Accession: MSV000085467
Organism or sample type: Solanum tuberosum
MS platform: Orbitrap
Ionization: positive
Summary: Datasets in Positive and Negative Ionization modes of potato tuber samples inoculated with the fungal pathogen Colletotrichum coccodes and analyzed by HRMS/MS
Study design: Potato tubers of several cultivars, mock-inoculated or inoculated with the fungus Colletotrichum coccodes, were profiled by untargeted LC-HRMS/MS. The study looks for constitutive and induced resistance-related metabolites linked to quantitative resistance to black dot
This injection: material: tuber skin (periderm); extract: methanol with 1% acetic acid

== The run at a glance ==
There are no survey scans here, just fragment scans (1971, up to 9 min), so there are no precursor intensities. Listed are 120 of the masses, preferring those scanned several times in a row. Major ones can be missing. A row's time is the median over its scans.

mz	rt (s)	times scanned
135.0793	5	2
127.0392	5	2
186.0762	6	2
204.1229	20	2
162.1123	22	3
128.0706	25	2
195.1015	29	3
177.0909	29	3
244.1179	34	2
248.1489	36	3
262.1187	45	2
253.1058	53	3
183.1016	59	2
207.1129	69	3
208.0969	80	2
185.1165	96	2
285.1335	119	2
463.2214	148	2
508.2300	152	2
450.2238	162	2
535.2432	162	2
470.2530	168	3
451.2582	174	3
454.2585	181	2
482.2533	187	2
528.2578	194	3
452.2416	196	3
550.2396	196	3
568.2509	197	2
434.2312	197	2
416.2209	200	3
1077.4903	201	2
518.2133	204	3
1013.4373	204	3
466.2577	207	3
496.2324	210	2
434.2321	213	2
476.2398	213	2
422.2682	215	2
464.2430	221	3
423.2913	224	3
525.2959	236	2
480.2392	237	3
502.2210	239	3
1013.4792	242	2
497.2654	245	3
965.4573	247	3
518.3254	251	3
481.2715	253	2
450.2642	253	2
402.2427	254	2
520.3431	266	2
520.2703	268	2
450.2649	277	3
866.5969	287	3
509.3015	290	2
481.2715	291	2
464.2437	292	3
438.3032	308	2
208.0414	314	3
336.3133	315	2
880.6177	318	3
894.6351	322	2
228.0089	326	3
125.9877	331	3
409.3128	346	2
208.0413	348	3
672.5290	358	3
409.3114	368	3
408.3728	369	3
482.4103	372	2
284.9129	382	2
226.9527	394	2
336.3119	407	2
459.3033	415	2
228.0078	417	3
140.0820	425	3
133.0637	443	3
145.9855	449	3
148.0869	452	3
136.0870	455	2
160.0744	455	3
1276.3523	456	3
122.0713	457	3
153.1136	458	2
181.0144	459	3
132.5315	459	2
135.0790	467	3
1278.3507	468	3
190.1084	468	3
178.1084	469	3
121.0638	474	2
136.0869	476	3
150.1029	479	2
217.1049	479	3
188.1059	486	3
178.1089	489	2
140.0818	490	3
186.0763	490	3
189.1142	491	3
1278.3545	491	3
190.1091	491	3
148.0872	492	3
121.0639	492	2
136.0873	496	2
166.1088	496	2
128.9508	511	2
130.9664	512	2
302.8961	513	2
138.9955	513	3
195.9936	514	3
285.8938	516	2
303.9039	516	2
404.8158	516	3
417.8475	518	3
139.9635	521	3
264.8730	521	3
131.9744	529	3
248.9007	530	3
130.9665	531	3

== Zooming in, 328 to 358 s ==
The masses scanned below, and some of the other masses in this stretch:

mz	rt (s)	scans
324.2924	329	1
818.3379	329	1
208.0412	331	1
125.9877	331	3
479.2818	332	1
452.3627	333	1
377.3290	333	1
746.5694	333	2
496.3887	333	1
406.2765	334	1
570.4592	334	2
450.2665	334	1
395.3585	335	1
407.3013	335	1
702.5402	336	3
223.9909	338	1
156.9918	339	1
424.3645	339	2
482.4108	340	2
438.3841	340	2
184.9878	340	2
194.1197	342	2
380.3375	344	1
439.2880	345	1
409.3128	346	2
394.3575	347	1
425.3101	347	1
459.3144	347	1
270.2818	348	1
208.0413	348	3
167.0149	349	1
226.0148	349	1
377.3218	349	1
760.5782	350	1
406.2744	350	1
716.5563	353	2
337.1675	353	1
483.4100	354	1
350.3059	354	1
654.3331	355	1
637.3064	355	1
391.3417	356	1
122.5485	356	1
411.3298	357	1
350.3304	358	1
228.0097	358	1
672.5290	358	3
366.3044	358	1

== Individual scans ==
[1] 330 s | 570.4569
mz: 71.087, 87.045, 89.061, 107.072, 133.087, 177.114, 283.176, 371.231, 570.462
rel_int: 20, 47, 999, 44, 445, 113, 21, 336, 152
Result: C29H64NO9+; most likely C29H60O9 as [M+NH4]+. No structure assigned.

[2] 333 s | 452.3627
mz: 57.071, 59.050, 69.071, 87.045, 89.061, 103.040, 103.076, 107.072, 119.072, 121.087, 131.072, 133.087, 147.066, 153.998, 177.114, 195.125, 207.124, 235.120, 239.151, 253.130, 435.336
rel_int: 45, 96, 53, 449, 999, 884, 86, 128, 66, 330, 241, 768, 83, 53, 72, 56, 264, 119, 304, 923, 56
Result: Fragments with one fitting formula: 133.087 C6H13O3+, 131.072 C6H11O3+, 121.087 C5H13O3+, 119.072 C5H11O3+, 103.076 C5H11O2+, 103.040 C4H7O3+, 89.061 C4H9O2+, 69.071 C5H9+. Often a marker: 133.087 (polyethylene glycol unit), 89.061 (polyethylene glycol unit); isomers are possible.

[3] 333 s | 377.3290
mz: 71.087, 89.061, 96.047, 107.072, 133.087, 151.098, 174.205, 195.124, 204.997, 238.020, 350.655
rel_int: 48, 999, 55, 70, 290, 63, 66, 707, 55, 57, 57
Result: C21H45O5+; most likely C21H44O5 as [M+H]+. No structure assigned. Likely class: Organooxygen compounds.
Peak formulas, by exact mass:
- 107.072 C4H11O3+
- 151.098 C6H15O4+
- 195.124 C8H19O5+
Candidates for C21H44O5 [M+H]+, with the chance of each:
- 2-[2-[2-(2-tridecoxyethoxy)ethoxy]ethoxy]ethanol, CCCCCCCCCCCCCOCCOCCOCCOCCO: 0.42
- something else: 0.58

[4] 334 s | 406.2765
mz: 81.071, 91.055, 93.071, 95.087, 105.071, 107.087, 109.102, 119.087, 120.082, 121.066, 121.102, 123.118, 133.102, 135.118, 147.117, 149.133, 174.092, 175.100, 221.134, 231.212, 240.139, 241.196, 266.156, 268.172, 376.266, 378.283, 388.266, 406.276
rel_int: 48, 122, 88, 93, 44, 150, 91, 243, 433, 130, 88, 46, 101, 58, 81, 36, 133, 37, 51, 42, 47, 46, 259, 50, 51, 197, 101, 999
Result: Neutral losses: H2O to 388.266, CO to 378.283, CH2O to 376.266. Tentative formulas, best first: C27H36NO2+, score 0.68. Assuming C27H36NO2+: peaks explained: 388.266 C27H34NO+, 378.283 C26H36NO+, 376.266 C26H34NO+, 268.172 C18H22NO+, 266.156 C18H20NO+, 241.196 C18H25+, 240.139 C16H18NO+, 231.212 C17H27+, 221.134 C17H17+, 174.092 C11H12NO+, 149.133 C11H17+, 147.117 C11H15+, 135.118 C10H15+, 133.102 C10H13+, 123.118 C9H15+, 121.102 C9H13+, 121.066 C8H9O+, 120.082 C8H10N+, 119.087 C9H11+, 109.102 C8H13+, 107.087 C8H11+, 105.071 C8H9+, 95.087 C7H11+, 93.071 C7H9+, 91.055 C7H7+, 81.071 C6H9+.

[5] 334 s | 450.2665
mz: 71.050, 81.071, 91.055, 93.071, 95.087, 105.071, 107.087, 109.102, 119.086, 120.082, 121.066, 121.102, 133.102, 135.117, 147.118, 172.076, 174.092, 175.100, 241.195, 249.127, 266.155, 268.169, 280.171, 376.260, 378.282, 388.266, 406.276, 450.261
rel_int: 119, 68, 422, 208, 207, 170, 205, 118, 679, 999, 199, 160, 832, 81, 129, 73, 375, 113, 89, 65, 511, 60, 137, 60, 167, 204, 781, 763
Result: Neutral losses: CO2 to 406.276. Fragments with one fitting formula: 147.118 C11H15+, 135.117 C10H15+, 133.102 C10H13+, 121.102 C9H13+, 121.066 C8H9O+, 120.082 C8H10N+, 119.086 C9H11+, 109.102 C8H13+, 107.087 C8H11+, 105.071 C8H9+, 95.087 C7H11+, 93.071 C7H9+, 91.055 C7H7+, 81.071 C6H9+, 71.050 C4H7O+. Often a marker: 120.082 (phenylalanine immonium), 91.055 (benzyl or tropylium); isomers are possible. Tentative formulas, best first: C25H40NO4S+, score 0.46.

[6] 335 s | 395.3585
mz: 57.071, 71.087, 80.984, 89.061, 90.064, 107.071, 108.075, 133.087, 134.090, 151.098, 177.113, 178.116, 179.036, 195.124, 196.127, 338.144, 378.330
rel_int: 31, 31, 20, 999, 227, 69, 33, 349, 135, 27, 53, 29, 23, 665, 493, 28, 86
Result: Fragments with one fitting formula: 133.087 C6H13O3+, 107.071 C4H11O3+, 89.061 C4H9O2+. Often a marker: 133.087 (polyethylene glycol unit), 89.061 (polyethylene glycol unit); isomers are possible.

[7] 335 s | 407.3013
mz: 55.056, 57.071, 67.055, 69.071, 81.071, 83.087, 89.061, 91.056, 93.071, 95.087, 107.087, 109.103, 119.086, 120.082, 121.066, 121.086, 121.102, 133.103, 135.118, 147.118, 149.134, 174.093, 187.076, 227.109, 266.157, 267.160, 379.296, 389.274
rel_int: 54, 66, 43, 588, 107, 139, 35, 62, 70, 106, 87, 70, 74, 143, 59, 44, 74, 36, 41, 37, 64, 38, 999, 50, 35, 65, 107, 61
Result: Fragments with one fitting formula: 149.134 C11H17+, 121.102 C9H13+, 121.066 C8H9O+, 120.082 C8H10N+, 119.086 C9H11+, 109.103 C8H13+, 107.087 C8H11+, 95.087 C7H11+, 93.071 C7H9+, 91.056 C7H7+, 83.087 C6H11+, 81.071 C6H9+, 69.071 C5H9+, 57.071 C4H9+. Tentative formulas, best first: C22H39N4O3+, score 0.25.

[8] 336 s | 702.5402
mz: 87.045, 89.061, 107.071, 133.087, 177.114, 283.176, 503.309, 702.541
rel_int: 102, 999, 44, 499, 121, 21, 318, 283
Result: Tentative composition C35H76NO12+.
Peak formulas, by exact mass:
- 87.045 C4H7O2+
- 89.061 C4H9O2+
- 107.071 C4H11O3+
- 133.087 C6H13O3+
- 177.114 C8H17O4+
- 503.309 C22H47O12+
- 702.541 C35H76NO12+ precursor
Candidates for C35H72O12 [M+NH4]+, with the chance of each:
- CCCCCCCCCCCCCOCCOCCOCCOCCOCCOCCOCCOCCOCCOCCOCCO: 0.41
- something else: 0.59

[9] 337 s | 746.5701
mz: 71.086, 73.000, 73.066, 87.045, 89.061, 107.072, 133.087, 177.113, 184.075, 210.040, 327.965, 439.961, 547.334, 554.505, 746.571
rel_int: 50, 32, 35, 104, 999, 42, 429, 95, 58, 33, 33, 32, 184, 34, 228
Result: Fragments with one fitting formula: 133.087 C6H13O3+, 89.061 C4H9O2+, 87.045 C4H7O2+, 71.086 C5H11+. Often a marker: 133.087 (polyethylene glycol unit), 89.061 (polyethylene glycol unit); isomers are possible.

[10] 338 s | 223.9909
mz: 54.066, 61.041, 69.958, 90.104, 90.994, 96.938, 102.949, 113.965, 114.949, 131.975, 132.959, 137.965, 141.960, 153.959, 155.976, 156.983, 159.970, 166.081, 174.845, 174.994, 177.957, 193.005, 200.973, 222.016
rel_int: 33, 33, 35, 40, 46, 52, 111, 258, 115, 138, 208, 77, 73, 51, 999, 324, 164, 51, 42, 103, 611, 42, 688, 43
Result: Likely inorganic or metal-containing ion.

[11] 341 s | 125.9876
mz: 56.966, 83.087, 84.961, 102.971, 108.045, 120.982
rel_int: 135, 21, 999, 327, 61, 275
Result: Likely inorganic or metal-containing ion.

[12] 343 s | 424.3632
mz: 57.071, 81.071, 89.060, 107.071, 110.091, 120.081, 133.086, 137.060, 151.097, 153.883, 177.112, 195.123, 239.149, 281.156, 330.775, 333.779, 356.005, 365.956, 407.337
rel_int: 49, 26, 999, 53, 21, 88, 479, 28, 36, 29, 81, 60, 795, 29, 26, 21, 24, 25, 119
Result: [M+NH4]+ of C22H46O6; probably Laureth-5, CCCCCCCCCCCCOCCOCCOCCOCCOCCO or a near isomer. Likely class: Organooxygen compounds.
Peak formulas, by exact mass:
- 57.071 C4H9+
- 107.071 C4H11O3+
- 195.123 C8H19O5+
- 239.149 C10H23O6+
- 407.337 C22H47O6+ (loss of NH3)
Candidates for C22H46O6 [M+NH4]+, with the chance of each:
- Laureth-5, CCCCCCCCCCCCOCCOCCOCCOCCOCCO: 0.48
- CCCCCCCCCCC(C)OCCOCCOCCOCCOCCO: 0.17
- CCCCCCCCCC(CC)OCCOCCOCCOCCOCCO: 0.09
- CCCCCCCC(CCCC)OCCOCCOCCOCCOCCO: 0.04
- something else: 0.22

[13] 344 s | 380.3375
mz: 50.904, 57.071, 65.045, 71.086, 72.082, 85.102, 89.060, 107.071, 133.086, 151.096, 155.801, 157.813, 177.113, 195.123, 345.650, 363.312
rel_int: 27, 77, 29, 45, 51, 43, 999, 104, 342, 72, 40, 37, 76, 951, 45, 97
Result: [M+NH4]+ of C20H42O5; a weak lead is 3,6,9,12-Tetraoxatetracosan-1-ol, CCCCCCCCCCCCOCCOCCOCCOCCO or something close to it. Likely class: Organooxygen compounds.
Peak formulas, by exact mass:
- 57.071 C4H9+
- 71.086 C5H11+
- 85.102 C6H13+
- 107.071 C4H11O3+
- 151.096 C6H15O4+
- 195.123 C8H19O5+
- 363.312 C20H43O5+ (loss of NH3)

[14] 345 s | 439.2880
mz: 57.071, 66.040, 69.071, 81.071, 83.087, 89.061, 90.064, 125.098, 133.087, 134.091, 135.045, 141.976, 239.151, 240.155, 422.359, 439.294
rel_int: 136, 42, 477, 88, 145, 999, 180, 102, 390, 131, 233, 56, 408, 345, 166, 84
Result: Fragments with one fitting formula: 133.087 C6H13O3+, 83.087 C6H11+. Often a marker: 133.087 (polyethylene glycol unit); isomers are possible.

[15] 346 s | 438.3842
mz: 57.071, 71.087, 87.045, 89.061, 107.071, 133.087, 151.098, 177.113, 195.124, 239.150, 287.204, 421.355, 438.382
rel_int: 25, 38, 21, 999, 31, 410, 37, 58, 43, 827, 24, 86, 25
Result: Fragments with one fitting formula: 133.087 C6H13O3+, 89.061 C4H9O2+. Often a marker: 133.087 (polyethylene glycol unit), 89.061 (polyethylene glycol unit); isomers are possible.

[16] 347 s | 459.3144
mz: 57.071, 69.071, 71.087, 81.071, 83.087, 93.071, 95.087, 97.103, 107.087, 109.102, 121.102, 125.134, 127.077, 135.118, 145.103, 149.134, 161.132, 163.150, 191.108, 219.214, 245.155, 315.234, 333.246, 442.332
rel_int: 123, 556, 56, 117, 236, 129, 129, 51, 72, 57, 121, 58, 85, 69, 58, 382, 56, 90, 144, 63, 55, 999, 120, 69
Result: [M+H]+ of C28H42O5; a weak lead is Chaxine B, CC(C)C(C)C=CC(C)C1CCC2C(=CC(=O)OC3(C)CCC(O)CC3=O)C(=O)CCC21C or something close to it. Likely class: Prenol lipids.
Peak formulas, by exact mass:
- 81.071 C6H9+
- 93.071 C7H9+
- 95.087 C7H11+
- 107.087 C8H11+
- 109.102 C8H13+
- 121.102 C9H13+
- 125.134 C9H17+
- 127.077 C7H11O2+
- 135.118 C10H15+
- 145.103 C11H13+
- 161.132 C12H17+
- 163.150 C12H19+
- 191.108 C12H15O2+
- 245.155 C16H21O2+
- 315.234 C21H31O2+
- 333.246 C21H33O3+
Candidates for C28H42O5 [M+H]+, with the chance of each:
- Chaxine B, CC(C)C(C)C=CC(C)C1CCC2C(=CC(=O)OC3(C)CCC(O)CC3=O)C(=O)CCC21C: 0.41
- CC(C)C(C)C=CC(C)C1CCC2C(=CC(=O)OC3CCC(C)(O)C(=O)C3)C(=O)CCC21C: 0.16
- something else: 0.43

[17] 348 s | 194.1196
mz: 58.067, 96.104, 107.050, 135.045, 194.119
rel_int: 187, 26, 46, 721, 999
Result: Ion formula C11H16NO2+; adduct and structure open.
Peak formulas, by exact mass:
- 107.050 C7H7O+ (loss of C4H9NO)
- 135.045 C8H7O2+ (loss of C3H9N)
- 194.119 C11H16NO2+ precursor

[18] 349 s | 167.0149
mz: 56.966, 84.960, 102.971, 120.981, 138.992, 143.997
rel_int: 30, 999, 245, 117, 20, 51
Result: Likely inorganic or metal-containing ion.

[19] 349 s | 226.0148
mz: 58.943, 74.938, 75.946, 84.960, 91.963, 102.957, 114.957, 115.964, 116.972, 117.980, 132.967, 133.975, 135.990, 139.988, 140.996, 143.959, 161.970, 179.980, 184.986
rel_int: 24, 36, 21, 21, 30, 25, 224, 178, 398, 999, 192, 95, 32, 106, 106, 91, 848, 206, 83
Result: Likely inorganic or metal-containing ion.

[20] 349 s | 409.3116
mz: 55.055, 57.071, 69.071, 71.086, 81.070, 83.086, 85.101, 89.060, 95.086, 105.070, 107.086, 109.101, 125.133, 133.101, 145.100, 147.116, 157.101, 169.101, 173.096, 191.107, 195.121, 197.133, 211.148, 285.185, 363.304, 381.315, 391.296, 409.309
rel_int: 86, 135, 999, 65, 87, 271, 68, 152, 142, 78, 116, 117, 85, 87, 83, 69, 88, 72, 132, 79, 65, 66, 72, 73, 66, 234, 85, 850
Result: Ion formula C28H41O2+; adduct and structure open.
Peak formulas, by exact mass:
- 55.055 C4H7+
- 57.071 C4H9+
- 69.071 C5H9+
- 71.086 C5H11+
- 81.070 C6H9+
- 83.086 C6H11+
- 85.101 C6H13+
- 95.086 C7H11+
- 105.070 C8H9+
- 107.086 C8H11+
- 109.101 C8H13+
- 125.133 C9H17+
- 133.101 C10H13+
- 147.116 C11H15+
- 157.101 C12H13+
- 169.101 C13H13+
- 173.096 C12H13O+
- 191.107 C12H15O2+
- 197.133 C15H17+
- 211.148 C16H19+
- 285.185 C19H25O2+
- 363.304 C27H39+ (loss of CH2O2)
- 381.315 C27H41O+ (loss of CO)
- 409.309 C28H41O2+ precursor

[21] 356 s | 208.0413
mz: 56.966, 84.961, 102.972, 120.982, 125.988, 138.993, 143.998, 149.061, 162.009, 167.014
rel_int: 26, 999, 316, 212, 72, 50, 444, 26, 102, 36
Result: Reads as calcium adduct ion (CaC7H10N3O2+).

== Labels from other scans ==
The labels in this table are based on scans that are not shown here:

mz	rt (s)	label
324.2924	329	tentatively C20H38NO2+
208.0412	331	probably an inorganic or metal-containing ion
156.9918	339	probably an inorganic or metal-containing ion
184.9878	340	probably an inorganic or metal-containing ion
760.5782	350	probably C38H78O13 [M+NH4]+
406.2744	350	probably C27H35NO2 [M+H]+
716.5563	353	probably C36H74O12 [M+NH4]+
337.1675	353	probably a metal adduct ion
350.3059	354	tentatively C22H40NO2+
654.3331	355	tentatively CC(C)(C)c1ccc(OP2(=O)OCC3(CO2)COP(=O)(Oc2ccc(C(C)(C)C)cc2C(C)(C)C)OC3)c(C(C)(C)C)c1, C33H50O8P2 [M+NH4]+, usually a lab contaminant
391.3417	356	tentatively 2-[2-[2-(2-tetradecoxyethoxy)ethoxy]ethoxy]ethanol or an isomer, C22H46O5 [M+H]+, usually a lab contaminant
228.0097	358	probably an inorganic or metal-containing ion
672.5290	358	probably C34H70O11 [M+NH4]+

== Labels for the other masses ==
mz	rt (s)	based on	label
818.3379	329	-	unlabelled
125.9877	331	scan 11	probably an inorganic or metal-containing ion
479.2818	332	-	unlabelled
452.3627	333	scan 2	unlabelled
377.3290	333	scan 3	probably C21H44O5 [M+H]+
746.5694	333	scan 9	unlabelled
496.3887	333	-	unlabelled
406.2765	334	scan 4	unlabelled
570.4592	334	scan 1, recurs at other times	probably C29H60O9 [M+NH4]+ (perhaps background, or a peak's tail)
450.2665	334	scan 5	unlabelled
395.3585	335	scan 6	unlabelled
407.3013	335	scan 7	unlabelled
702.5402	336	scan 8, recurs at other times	tentatively C35H76NO12+ (perhaps background, or a peak's tail)
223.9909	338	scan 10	probably an inorganic or metal-containing ion
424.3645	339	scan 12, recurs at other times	likely Laureth-5 or an isomer, C22H46O6 [M+NH4]+, usually a lab contaminant (perhaps background, or a peak's tail)
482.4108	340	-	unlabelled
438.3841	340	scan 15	unlabelled
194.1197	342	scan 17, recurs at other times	C11H16NO2+ (perhaps background, or a peak's tail)
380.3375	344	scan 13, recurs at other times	tentatively 3,6,9,12-Tetraoxatetracosan-1-ol or an isomer, C20H42O5 [M+NH4]+, usually a lab contaminant (perhaps background, or a peak's tail)
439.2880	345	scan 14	unlabelled
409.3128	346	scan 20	C28H41O2+
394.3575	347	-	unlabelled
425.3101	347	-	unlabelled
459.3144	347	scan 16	tentatively Chaxine B or an isomer, C28H42O5 [M+H]+
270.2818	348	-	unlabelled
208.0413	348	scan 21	probably a calcium adduct ion
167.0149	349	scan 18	probably an inorganic or metal-containing ion
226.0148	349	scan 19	probably an inorganic or metal-containing ion
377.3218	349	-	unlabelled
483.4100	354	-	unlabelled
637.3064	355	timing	probably [M+H]+ of the molecule that gives 654.3331 (C33H50O8P2), usually a lab contaminant
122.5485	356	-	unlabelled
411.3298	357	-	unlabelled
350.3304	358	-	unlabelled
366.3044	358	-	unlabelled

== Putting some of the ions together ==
- At 355 s, 2 masses probably come from one molecule, tentatively CC(C)(C)c1ccc(OP2(=O)OCC3(CO2)COP(=O)(Oc2ccc(C(C)(C)C)cc2C(C)(C)C)OC3)c(C(C)(C)C)c1 (C33H50O8P2), usually a lab contaminant: 654.3331 [M+NH4]+ and 637.3064 [M+H]+.